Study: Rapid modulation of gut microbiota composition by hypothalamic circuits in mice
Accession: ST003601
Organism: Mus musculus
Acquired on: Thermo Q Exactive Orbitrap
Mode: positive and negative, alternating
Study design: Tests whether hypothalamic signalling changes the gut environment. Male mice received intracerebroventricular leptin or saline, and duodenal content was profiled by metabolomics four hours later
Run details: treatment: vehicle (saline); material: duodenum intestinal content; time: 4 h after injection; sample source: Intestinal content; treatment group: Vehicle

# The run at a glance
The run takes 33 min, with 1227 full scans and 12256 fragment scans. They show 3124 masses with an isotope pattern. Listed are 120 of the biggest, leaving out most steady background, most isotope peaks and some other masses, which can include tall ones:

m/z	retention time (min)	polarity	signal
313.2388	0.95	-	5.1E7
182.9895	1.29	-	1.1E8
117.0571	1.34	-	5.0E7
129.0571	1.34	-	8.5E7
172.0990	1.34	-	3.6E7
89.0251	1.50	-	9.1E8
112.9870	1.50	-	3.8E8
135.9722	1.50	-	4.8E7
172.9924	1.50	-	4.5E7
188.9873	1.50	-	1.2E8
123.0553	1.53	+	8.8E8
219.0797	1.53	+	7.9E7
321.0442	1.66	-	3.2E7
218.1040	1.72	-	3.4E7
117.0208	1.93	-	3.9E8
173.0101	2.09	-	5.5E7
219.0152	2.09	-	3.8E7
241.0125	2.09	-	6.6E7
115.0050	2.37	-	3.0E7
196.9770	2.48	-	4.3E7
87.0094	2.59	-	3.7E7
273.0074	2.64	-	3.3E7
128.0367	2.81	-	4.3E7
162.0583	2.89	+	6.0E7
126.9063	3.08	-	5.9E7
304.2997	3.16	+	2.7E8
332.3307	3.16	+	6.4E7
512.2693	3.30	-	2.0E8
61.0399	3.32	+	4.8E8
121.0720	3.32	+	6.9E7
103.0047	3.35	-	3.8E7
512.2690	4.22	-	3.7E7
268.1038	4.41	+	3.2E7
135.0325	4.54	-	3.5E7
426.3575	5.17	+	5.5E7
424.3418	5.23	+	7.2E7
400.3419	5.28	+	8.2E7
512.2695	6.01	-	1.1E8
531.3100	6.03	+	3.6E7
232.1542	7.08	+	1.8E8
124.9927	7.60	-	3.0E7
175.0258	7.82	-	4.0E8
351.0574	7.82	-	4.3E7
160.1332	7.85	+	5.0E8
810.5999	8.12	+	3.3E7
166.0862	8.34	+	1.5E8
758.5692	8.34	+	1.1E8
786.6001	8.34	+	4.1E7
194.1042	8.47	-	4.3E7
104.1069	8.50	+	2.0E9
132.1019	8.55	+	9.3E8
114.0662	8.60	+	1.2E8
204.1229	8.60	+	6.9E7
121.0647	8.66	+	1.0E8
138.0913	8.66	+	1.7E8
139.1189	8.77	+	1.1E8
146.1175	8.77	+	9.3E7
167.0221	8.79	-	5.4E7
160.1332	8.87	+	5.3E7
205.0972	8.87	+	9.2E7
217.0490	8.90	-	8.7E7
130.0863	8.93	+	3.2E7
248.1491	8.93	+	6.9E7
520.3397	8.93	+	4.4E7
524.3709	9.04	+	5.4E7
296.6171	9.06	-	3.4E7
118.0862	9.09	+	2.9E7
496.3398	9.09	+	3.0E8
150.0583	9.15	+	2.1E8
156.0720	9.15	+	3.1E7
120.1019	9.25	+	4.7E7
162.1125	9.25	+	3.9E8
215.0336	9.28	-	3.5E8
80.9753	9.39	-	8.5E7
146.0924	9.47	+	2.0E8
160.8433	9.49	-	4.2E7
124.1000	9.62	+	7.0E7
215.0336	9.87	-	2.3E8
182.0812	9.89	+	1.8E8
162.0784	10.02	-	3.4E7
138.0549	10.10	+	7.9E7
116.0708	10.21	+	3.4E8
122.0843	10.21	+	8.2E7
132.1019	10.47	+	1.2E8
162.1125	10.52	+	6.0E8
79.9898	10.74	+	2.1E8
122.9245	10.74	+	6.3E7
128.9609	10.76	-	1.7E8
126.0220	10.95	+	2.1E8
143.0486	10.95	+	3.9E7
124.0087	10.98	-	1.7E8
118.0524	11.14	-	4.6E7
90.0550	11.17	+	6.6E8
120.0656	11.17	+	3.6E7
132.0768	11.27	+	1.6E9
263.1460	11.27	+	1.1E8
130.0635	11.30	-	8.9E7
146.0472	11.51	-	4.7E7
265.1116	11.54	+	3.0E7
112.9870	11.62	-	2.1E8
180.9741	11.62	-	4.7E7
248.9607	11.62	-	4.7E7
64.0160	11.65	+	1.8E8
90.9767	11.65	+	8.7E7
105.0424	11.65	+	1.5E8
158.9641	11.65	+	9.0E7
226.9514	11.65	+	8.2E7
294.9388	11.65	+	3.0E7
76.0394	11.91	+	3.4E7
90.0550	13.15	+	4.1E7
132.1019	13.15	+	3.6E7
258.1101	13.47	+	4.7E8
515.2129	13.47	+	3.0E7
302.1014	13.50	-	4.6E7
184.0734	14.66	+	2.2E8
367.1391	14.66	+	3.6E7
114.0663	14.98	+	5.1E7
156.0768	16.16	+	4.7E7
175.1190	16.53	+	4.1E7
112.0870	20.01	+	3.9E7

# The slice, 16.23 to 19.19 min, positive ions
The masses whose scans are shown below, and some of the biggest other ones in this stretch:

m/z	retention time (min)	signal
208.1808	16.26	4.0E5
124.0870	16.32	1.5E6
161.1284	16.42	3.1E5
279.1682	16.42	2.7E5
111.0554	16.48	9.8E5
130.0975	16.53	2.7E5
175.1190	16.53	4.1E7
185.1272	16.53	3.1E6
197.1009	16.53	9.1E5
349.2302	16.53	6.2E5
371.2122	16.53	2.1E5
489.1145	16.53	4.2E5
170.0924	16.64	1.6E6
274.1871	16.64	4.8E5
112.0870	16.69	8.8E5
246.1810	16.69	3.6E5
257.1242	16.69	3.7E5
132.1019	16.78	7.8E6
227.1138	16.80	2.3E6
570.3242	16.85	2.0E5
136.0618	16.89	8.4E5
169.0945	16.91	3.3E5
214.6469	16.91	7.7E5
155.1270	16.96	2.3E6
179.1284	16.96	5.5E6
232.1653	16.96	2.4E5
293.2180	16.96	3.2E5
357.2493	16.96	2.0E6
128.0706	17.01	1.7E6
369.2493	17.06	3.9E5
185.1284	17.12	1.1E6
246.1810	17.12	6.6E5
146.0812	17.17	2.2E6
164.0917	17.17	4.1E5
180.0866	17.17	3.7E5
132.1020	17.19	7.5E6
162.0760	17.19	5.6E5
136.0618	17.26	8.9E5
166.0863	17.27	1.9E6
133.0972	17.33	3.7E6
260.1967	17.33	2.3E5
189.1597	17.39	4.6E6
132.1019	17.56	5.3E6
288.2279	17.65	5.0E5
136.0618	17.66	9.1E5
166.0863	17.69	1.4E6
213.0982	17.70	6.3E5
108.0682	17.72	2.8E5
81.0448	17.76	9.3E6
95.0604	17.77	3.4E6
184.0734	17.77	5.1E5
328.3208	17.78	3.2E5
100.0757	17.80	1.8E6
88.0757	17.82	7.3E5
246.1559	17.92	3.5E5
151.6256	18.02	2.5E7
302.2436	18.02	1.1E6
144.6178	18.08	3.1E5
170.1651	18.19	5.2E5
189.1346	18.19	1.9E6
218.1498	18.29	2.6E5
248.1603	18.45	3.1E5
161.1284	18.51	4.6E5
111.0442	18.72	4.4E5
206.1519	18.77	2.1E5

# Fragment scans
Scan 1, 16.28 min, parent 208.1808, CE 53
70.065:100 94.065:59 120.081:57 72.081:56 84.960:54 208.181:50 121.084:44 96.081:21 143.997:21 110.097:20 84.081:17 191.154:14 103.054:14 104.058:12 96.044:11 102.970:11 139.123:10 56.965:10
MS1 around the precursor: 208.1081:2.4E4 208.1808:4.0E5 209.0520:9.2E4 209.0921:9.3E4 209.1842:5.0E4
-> Ion formula C12H22N3+; adduct and structure open.
Annotated peaks: 70.065 C4H8N+; 72.081 C4H10N+; 84.081 C5H10N+; 94.065 C6H8N+; 96.081 C6H10N+; 103.054 C8H7+; 110.097 C7H12N+ (C5H10N2 lost); 120.081 C8H10N+ (C4H12N2 lost); 139.123 C8H15N2+ (C4H7N lost); 191.154 C12H19N2+ (NH3 lost); 208.181 C12H22N3+ precursor

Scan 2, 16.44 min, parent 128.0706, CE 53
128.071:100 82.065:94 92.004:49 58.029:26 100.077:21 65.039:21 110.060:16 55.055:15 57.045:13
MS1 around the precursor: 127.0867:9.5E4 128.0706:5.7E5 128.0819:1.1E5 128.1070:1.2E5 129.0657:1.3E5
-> Ion C6H10NO2+, likely [M+H]+ of C6H9NO2; structure open.
Annotated peaks: 55.055 C4H7+ (C2H3NO2 lost); 58.029 C2H4NO+ (C4H6O lost); 65.039 C5H5+ (CH5NO2 lost); 82.065 C5H8N+ (CH2O2 lost); 100.077 C5H10NO+ (CO lost); 110.060 C6H8NO+ (H2O lost); 128.071 C6H10NO2+ precursor
Ranked candidates for C6H9NO2 [M+H]+: 2,3,4,5-tetrahydropyridine-2-carboxylic acid, O=C(O)C1CCCC=N1 (0.25); 2-aminohex-5-ynoic acid, C#CCCC(N)C(=O)O (0.05); none of these (0.70)

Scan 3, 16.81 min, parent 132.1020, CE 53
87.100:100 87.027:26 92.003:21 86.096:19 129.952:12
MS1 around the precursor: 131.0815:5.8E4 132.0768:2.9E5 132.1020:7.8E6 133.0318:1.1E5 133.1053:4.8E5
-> Ion C6H14NO2+, likely [M+H]+ of C6H13NO2; structure open. Some main peaks are unassigned, so the spectrum may be mixed.

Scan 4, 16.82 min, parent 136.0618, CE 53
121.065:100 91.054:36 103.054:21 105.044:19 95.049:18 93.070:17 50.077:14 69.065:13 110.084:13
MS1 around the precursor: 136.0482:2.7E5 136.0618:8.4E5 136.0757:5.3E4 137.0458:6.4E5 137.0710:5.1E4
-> Ion formula C5H6N5+; adduct and structure open. A better scan would help confirm this. Some main peaks are unassigned, so the spectrum may be mixed.

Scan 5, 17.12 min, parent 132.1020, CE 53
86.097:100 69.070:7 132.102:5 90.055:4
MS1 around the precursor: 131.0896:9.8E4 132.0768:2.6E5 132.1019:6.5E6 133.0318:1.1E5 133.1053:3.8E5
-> [M+H]+ of C6H13NO2; a weak lead is Isoleucine, CCC(C)C(N)C(=O)O or something close to it. Likely class: Carboxylic acids and derivatives.
Annotated peaks: 69.070 C5H9+ (CH5NO2 lost); 86.097 C5H12N+ (CH2O2 lost); 90.055 C3H8NO2+ (C3H6 lost); 132.102 C6H14NO2+ precursor
Ranked candidates for C6H13NO2 [M+H]+: Isoleucine, CCC(C)C(N)C(=O)O (0.35); Leucine, CC(C)CC(N)C(=O)O (0.09); Norleucine, CCCCC(N)C(=O)O (0.03); none of these (0.53)

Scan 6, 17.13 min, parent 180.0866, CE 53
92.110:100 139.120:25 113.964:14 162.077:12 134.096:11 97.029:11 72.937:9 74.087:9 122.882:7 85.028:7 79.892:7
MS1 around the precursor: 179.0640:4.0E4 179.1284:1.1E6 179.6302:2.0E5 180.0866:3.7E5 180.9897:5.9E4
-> Ion formula C6H14NO5+; adduct and structure open. Another ion of the same compound would help confirm this. Some main peaks are unassigned, so the spectrum may be mixed.

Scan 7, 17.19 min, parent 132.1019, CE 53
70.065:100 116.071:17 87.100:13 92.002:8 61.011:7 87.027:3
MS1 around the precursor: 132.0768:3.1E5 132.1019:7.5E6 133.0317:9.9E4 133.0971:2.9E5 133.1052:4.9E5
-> Ion C6H14NO2+, likely [M+H]+ of C6H13NO2; structure open.
Annotated peaks: 70.065 C4H8N+ (C2H6O2 lost); 116.071 C5H10NO2+ (CH4 lost)
Ranked candidates for C6H13NO2 [M+H]+: Leucine, CC(C)CC(N)C(=O)O (0.21); Isoleucine, CCC(C)C(N)C(=O)O (0.03); none of these (0.76)

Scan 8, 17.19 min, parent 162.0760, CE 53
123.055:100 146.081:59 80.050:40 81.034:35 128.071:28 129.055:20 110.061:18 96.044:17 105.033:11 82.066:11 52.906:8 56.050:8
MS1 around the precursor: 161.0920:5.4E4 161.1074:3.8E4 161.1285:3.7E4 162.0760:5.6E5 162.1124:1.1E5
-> Ion formula C6H12NO4+; adduct and structure open. A better scan would help confirm this.

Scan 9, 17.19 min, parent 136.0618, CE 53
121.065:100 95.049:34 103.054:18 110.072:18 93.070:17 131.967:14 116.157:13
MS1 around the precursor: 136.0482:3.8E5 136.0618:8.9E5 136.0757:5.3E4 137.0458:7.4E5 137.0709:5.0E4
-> Ion formula C5H6N5+; adduct and structure open. A better scan would help confirm this. Some main peaks are unassigned, so the spectrum may be mixed.

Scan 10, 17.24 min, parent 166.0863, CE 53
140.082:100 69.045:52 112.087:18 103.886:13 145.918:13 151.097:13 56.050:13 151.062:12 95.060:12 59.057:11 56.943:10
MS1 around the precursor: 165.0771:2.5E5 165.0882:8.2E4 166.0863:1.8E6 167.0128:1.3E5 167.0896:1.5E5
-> Ion formula C9H12NO2+; adduct and structure open. A better scan would help confirm this.

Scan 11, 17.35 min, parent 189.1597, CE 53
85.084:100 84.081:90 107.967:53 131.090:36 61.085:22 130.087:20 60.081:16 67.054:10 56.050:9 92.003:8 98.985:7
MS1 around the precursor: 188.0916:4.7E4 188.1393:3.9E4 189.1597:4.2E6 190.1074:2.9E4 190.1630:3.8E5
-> Ion formula C9H21N2O2+; adduct and structure open. Some main peaks are unassigned, so the spectrum may be mixed.

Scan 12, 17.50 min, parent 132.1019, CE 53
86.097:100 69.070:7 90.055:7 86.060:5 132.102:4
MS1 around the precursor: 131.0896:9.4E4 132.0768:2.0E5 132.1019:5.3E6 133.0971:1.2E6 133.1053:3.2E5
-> [M+H]+ of C6H13NO2; a weak lead is Leucine, CC(C)CC(N)C(=O)O or something close to it.
Annotated peaks: 69.070 C5H9+ (CH5NO2 lost); 86.060 C4H8NO+ (C2H6O lost); 86.097 C5H12N+ (CH2O2 lost); 90.055 C3H8NO2+ (C3H6 lost); 132.102 C6H14NO2+ precursor

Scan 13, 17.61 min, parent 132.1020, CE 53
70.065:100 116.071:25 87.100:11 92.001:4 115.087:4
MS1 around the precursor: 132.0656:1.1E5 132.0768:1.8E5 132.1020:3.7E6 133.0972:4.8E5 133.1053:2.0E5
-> Ion C6H14NO2+, likely [M+H]+ of C6H13NO2; structure open.
Annotated peaks: 70.065 C4H8N+ (C2H6O2 lost); 116.071 C5H10NO2+ (CH4 lost)
Ranked candidates for C6H13NO2 [M+H]+: Leucine, CC(C)CC(N)C(=O)O (0.20); Isoleucine, CCC(C)C(N)C(=O)O (0.03); none of these (0.77)

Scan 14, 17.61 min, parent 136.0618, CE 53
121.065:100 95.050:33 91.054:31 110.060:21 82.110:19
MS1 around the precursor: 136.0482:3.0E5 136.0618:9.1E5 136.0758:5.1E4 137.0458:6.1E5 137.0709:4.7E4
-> Best ion formula, uncertain: C5H6N5+. Some main peaks are unassigned, so the spectrum may be mixed.

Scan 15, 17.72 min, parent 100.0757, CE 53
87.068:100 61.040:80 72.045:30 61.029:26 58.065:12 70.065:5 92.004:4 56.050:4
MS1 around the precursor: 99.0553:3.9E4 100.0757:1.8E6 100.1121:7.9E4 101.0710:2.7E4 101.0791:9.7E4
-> Ion formula C5H10NO+; adduct and structure open.
Annotated peaks: 58.065 C3H8N+ (C2H2O lost); 70.065 C4H8N+ (CH2O lost); 72.045 C3H6NO+ (C2H4 lost)

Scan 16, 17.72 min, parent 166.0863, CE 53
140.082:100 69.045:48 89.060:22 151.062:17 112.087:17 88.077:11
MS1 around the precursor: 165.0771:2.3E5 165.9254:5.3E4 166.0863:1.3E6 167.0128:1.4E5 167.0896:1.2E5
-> Best ion formula, uncertain: C9H12NO2+.

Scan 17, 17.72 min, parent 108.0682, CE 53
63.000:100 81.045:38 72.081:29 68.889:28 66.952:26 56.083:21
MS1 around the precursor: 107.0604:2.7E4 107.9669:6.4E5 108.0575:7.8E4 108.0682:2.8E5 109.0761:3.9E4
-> Small ions: 81.045 C4H5N2+. The spectrum may be mixed.

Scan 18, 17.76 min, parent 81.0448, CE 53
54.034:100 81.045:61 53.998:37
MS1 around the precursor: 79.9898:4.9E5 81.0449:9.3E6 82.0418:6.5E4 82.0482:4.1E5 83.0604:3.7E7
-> Ion formula C4H5N2+; adduct and structure open. Possibly formed in the source.
Annotated peaks: 54.034 C3H4N+ (HCN lost); 81.045 C4H5N2+ precursor

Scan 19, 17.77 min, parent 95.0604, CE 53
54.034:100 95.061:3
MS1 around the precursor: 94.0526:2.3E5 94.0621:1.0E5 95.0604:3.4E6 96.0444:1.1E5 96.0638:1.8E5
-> Ion formula C5H7N2+; adduct and structure open.
Annotated peaks: 54.034 C3H4N+ (C2H3N lost); 95.061 C5H7N2+ precursor

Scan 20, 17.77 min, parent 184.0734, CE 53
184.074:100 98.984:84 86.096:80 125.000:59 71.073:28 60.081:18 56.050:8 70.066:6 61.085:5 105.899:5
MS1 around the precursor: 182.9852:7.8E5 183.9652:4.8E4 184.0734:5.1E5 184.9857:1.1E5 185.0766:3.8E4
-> Ion formula C5H15NO4P+; adduct and structure open.
Annotated peaks: 56.050 C3H6N+; 60.081 C3H10N+; 70.066 C4H8N+; 86.096 C5H12N+ (H3PO4 lost); 98.984 H4O4P+ (C5H11N lost); 125.000 C2H6O4P+ (C3H9N lost); 184.074 C5H15NO4P+ precursor

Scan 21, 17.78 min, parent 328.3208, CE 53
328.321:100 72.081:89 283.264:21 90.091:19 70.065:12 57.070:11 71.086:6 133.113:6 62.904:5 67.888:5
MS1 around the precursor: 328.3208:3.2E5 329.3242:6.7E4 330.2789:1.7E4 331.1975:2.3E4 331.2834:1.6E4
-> Ion C20H42NO2+, likely [M+H]+ of C20H41NO2; structure open.
Annotated peaks: 57.070 C4H9+; 70.065 C4H8N+; 71.086 C5H11+; 72.081 C4H10N+; 90.091 C4H12NO+; 283.264 C18H35O2+ (C2H7N lost); 328.321 C20H42NO2+ precursor
Ranked candidates for C20H41NO2 [M+H]+: 2-(dimethylamino)ethyl hexadecanoate, CCCCCCCCCCCCCCCC(=O)OCCN(C)C (0.16); 1-(dimethylamino)ethyl hexadecanoate, CCCCCCCCCCCCCCCC(=O)OC(C)N(C)C (0.09); none of these (0.75)

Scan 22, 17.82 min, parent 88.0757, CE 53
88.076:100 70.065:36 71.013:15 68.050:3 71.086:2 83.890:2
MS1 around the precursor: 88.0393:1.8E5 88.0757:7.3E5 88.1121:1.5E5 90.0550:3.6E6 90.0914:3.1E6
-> Ion C4H10NO+, likely [M+H]+ of C4H9NO; structure open.
Annotated peaks: 70.065 C4H8N+ (H2O lost); 88.076 C4H10NO+ precursor
Ranked candidates for C4H9NO [M+H]+: 2-(1-Aziridinyl)ethanol, OCCN1CC1 (0.15); pyrrolidin-3-ol, OC1CCNC1 (0.06); Morpholine, C1COCCN1 (0.06); 3-aminobutan-2-one, CC(=O)C(C)N (0.04); none of these (0.69)

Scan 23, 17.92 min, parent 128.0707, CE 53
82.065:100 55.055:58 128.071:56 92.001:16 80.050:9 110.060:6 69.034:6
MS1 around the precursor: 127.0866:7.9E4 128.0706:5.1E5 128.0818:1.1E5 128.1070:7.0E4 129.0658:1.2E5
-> Ion formula C6H10NO2+; adduct and structure open.
Annotated peaks: 55.055 C4H7+ (C2H3NO2 lost); 69.034 C4H5O+ (C2H5NO lost); 80.050 C5H6N+ (CH4O2 lost); 82.065 C5H8N+ (CH2O2 lost); 110.060 C6H8NO+ (H2O lost); 128.071 C6H10NO2+ precursor

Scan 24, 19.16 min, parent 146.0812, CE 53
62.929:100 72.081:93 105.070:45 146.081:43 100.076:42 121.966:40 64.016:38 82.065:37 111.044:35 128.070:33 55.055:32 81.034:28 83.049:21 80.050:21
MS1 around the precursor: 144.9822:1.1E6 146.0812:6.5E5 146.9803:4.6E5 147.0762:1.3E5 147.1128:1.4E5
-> Ion formula C6H12NO3+; adduct and structure open.
Annotated peaks: 55.055 C4H7+ (C2H5NO3 lost); 72.081 C4H10N+ (C2H2O3 lost); 80.050 C5H6N+; 81.034 C5H5O+; 82.065 C5H8N+ (CH2O2 + H2O lost); 83.049 C5H7O+ (CH5NO2 lost); 100.076 C5H10NO+ (CH2O2 lost); 111.044 C6H7O2+ (H2O + NH3 lost); 128.070 C6H10NO2+ (H2O lost); 146.081 C6H12NO3+ precursor

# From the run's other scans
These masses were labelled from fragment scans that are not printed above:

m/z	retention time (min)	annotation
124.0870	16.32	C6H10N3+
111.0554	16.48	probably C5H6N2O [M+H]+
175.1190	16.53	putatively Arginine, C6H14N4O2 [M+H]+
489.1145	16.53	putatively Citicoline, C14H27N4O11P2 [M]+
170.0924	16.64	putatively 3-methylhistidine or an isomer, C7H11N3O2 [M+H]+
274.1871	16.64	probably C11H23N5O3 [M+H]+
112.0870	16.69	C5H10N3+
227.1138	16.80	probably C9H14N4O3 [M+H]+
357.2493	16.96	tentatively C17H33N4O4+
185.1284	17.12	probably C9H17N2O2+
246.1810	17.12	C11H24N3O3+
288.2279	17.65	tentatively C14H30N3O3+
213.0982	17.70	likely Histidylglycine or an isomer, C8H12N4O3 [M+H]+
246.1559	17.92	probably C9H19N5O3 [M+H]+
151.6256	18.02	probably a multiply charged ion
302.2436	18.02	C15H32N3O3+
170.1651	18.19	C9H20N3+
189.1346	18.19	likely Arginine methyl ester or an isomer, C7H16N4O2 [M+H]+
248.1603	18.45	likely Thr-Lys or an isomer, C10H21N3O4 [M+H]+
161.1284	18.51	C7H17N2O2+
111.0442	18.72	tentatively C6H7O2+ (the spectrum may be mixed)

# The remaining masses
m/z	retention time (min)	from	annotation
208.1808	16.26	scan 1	C12H22N3+
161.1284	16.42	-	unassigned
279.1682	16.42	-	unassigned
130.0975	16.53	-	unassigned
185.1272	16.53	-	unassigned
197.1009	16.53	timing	probably [M+Na]+ of the molecule that gives 175.1190 (putatively Arginine)
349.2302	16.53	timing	probably [2M+H]+ of the molecule that gives 175.1190 (putatively Arginine)
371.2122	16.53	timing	probably [2M+Na]+ of the molecule that gives 175.1190 (putatively Arginine)
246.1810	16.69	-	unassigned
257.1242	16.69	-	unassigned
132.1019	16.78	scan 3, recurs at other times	probably C6H13NO2 [M+H]+ (the spectrum may be mixed) (perhaps background, or a peak's tail)
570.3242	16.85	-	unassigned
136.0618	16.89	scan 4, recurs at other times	probably C5H6N5+ (the spectrum may be mixed) (perhaps background, or a peak's tail)
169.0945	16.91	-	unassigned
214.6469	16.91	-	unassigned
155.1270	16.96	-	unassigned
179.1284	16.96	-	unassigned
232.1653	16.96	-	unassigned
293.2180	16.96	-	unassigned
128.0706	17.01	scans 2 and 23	probably C6H9NO2 [M+H]+
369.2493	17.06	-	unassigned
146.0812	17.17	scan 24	C6H12NO3+
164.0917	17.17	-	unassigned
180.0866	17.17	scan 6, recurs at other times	probably C6H14NO5+ (the spectrum may be mixed) (perhaps background, or a peak's tail)
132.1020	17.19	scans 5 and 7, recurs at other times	tentatively Isoleucine or an isomer, C6H13NO2 [M+H]+ (perhaps background, or a peak's tail)
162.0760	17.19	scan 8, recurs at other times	probably C6H12NO4+ (perhaps background, or a peak's tail)
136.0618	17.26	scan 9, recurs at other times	probably C5H6N5+ (the spectrum may be mixed) (perhaps background, or a peak's tail)
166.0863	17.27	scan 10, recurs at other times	probably C9H12NO2+ (perhaps background, or a peak's tail)
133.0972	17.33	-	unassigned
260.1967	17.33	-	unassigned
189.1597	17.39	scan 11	probably C9H21N2O2+ (the spectrum may be mixed)
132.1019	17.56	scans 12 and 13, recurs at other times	tentatively Leucine or an isomer, C6H13NO2 [M+H]+ (perhaps background, or a peak's tail)
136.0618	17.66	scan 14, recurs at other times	tentatively C5H6N5+ (the spectrum may be mixed) (perhaps background, or a peak's tail)
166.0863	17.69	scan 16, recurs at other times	tentatively C9H12NO2+ (perhaps background, or a peak's tail)
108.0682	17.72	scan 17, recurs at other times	unassigned (perhaps background, or a peak's tail)
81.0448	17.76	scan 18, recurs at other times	C4H5N2+ (perhaps background, or a peak's tail)
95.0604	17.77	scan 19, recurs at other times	C5H7N2+ (perhaps background, or a peak's tail)
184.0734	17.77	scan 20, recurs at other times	C5H15NO4P+ (perhaps background, or a peak's tail)
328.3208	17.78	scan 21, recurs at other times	probably C20H41NO2 [M+H]+ (perhaps background, or a peak's tail)
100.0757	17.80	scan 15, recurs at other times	C5H10NO+ (perhaps background, or a peak's tail)
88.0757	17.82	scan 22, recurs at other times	probably C4H9NO [M+H]+ (perhaps background, or a peak's tail)
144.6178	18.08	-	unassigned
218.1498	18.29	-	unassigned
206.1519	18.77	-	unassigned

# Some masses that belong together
- At 16.53 min, 4 masses probably come from one molecule, putatively Arginine (C6H14N4O2): 175.1190 [M+H]+, 197.1009 [M+Na]+, 349.2302 [2M+H]+ and 371.2122 [2M+Na]+.